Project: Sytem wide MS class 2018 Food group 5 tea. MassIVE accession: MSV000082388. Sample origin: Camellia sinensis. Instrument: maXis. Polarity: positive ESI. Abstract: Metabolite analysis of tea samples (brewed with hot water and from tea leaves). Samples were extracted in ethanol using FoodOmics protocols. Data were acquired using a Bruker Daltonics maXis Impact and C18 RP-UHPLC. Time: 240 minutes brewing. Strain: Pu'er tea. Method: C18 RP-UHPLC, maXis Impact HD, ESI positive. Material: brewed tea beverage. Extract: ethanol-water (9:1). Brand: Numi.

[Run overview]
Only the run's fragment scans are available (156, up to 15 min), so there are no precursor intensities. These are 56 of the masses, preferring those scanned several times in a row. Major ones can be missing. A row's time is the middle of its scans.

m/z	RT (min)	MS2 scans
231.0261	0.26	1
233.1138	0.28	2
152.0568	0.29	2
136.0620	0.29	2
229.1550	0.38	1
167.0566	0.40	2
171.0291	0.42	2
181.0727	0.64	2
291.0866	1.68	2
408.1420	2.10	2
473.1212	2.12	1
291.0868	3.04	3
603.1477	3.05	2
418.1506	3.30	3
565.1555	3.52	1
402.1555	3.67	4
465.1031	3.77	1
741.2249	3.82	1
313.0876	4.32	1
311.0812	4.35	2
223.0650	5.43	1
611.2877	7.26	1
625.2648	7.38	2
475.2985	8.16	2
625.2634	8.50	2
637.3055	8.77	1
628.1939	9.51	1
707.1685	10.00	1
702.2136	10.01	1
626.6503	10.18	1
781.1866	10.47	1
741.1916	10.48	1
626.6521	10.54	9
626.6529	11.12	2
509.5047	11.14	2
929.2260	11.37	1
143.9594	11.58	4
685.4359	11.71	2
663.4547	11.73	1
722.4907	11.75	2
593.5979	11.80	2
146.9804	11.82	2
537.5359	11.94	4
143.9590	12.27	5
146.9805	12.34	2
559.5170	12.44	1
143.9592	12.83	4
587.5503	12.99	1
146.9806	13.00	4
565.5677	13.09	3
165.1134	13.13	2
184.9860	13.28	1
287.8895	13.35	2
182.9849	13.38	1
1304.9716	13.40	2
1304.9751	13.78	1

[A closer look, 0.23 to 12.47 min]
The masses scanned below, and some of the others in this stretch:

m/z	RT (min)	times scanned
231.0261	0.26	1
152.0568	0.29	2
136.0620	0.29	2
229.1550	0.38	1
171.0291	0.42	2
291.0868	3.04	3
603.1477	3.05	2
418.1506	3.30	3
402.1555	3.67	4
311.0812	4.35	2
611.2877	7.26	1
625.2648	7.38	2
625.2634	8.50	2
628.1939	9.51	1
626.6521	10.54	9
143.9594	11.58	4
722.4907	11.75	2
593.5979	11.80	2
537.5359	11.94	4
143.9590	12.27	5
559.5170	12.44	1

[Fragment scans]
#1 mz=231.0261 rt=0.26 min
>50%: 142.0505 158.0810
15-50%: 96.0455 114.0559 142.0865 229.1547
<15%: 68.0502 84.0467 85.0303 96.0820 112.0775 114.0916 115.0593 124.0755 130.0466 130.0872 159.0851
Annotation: Not annotated.

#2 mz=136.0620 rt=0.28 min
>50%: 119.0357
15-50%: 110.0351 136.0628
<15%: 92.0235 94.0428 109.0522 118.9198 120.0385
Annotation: The ion is C5H6N5+. This scan alone may not settle the call.
Annotated peaks:
  136.0628 C5H6N5+ precursor
  119.0357 C5H3N4+ loss of NH3

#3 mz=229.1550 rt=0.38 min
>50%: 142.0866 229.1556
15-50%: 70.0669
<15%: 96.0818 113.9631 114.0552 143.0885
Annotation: Tentatively Tmap, CC(C(=O)N1CCCC1C(=O)[O-])[N+](C)(C)C (C11H21N2O3, [M]+).
Annotated peaks:
  229.1556 C11H21N2O3+ precursor
  142.0866 C7H12NO2+ loss of C4H9NO
  114.0552 C5H8NO2+
  96.0818 C6H10N+
Chance of each structure:
  Tmap, CC(C(=O)N1CCCC1C(=O)[O-])[N+](C)(C)C as [M]+ 67%
  C[N+](C)(C)CCC(=O)N1CCCC1C(=O)O as [M]+ (in silico) 3%
  something else 30%

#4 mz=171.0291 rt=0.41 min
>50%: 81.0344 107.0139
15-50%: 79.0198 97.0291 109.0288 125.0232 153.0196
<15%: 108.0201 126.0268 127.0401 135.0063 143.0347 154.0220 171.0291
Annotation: Ion formula probably C7H7O5+. This spectrum alone may not be enough to confirm it.
Annotated peaks:
  171.0291 C7H7O5+ precursor
  153.0196 C7H5O4+ loss of H2O
  143.0347 C6H7O4+ loss of CO
  127.0401 C6H7O3+ loss of CO2
  125.0232 C6H5O3+ loss of CH2O2
  109.0288 C6H5O2+ loss of CH2O3
  97.0291 C5H5O2+ loss of C2H2O3
  81.0344 C5H5O+ loss of C2H2O4
Chance of each structure for C7H6O5 [M+H]+:
  Gallic acid, O=C(O)c1cc(O)c(O)c(O)c1 34%
  7-oxabicyclo[4.2.0]octa-1(6),2,4-triene-4,5,8,8-tetrol, Oc1ccc2c(c1O)OC2(O)O 3%
  something else 63%

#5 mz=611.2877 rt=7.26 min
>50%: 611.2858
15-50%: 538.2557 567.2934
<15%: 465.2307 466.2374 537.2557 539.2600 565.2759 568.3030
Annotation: The ion is C35H39N4O6+. This scan alone may not settle the call.

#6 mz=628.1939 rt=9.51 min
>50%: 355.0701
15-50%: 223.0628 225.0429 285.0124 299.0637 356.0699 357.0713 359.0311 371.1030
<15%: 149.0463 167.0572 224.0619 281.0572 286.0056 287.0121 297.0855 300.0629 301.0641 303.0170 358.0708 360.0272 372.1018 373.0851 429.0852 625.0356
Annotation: Likely siloxane background ion.

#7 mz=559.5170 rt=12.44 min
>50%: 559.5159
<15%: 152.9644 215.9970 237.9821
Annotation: Likely inorganic or metal-containing ion. This scan alone may not settle the call.

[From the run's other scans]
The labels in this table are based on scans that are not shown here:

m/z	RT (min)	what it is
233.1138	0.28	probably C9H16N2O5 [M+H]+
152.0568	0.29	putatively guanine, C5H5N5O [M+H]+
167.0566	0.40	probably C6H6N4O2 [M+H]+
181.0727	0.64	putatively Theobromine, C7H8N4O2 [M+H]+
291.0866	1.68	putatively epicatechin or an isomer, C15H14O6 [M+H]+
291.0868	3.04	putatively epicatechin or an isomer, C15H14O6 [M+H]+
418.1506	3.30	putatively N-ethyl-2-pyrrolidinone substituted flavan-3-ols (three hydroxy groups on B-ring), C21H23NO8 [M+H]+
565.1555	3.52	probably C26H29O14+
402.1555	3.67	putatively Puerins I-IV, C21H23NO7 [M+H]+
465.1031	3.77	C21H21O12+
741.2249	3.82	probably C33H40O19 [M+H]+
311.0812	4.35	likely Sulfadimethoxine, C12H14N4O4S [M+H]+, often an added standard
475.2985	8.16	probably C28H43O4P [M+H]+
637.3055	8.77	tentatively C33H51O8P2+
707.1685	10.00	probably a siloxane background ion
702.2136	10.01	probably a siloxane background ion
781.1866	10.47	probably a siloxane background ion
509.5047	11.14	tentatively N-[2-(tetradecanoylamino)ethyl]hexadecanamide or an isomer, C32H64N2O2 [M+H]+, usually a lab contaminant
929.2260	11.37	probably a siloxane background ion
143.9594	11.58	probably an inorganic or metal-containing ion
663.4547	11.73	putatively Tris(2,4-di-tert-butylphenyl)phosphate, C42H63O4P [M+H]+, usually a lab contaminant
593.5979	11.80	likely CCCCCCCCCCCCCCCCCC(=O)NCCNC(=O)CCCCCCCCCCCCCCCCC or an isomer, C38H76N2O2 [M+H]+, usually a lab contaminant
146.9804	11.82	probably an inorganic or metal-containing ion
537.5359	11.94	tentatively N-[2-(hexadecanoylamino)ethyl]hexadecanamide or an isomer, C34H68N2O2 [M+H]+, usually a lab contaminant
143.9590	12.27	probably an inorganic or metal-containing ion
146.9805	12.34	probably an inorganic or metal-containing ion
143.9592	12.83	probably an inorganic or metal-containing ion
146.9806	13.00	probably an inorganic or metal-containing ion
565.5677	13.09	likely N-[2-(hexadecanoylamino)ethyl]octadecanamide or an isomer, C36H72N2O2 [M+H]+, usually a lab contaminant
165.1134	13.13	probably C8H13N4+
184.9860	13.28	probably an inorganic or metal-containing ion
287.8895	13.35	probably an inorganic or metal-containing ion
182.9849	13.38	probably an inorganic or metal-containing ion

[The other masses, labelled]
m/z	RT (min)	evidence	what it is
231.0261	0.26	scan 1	unknown
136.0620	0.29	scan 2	probably C5H6N5+
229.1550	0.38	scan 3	tentatively Tmap, C11H21N2O3 [M]+
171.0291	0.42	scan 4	tentatively C7H7O5+
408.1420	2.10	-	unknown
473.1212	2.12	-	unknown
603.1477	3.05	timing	probably [2M+Na]+ of the molecule that gives 291.0868 (putatively epicatechin or an isomer)
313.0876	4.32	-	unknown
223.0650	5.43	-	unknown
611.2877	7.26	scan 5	probably C35H39N4O6+
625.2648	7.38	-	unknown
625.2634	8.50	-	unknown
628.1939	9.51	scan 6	probably a siloxane background ion
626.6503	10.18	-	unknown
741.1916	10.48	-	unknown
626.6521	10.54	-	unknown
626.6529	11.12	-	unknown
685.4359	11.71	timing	probably [M+Na]+ of the molecule that gives 663.4547 (putatively Tris(2,4-di-tert-butylphenyl)phosphate), usually a lab contaminant
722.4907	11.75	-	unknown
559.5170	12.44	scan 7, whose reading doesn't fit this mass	unknown
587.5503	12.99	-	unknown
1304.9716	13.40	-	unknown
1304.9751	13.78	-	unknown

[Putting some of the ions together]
- At 3.04 min, 2 masses probably come from one molecule, putatively epicatechin or an isomer (C15H14O6): 291.0868 [M+H]+ and 603.1477 [2M+Na]+.
- At 11.73 min, 2 masses probably come from one molecule, putatively Tris(2,4-di-tert-butylphenyl)phosphate (C42H63O4P), usually a lab contaminant: 663.4547 [M+H]+ and 685.4359 [M+Na]+.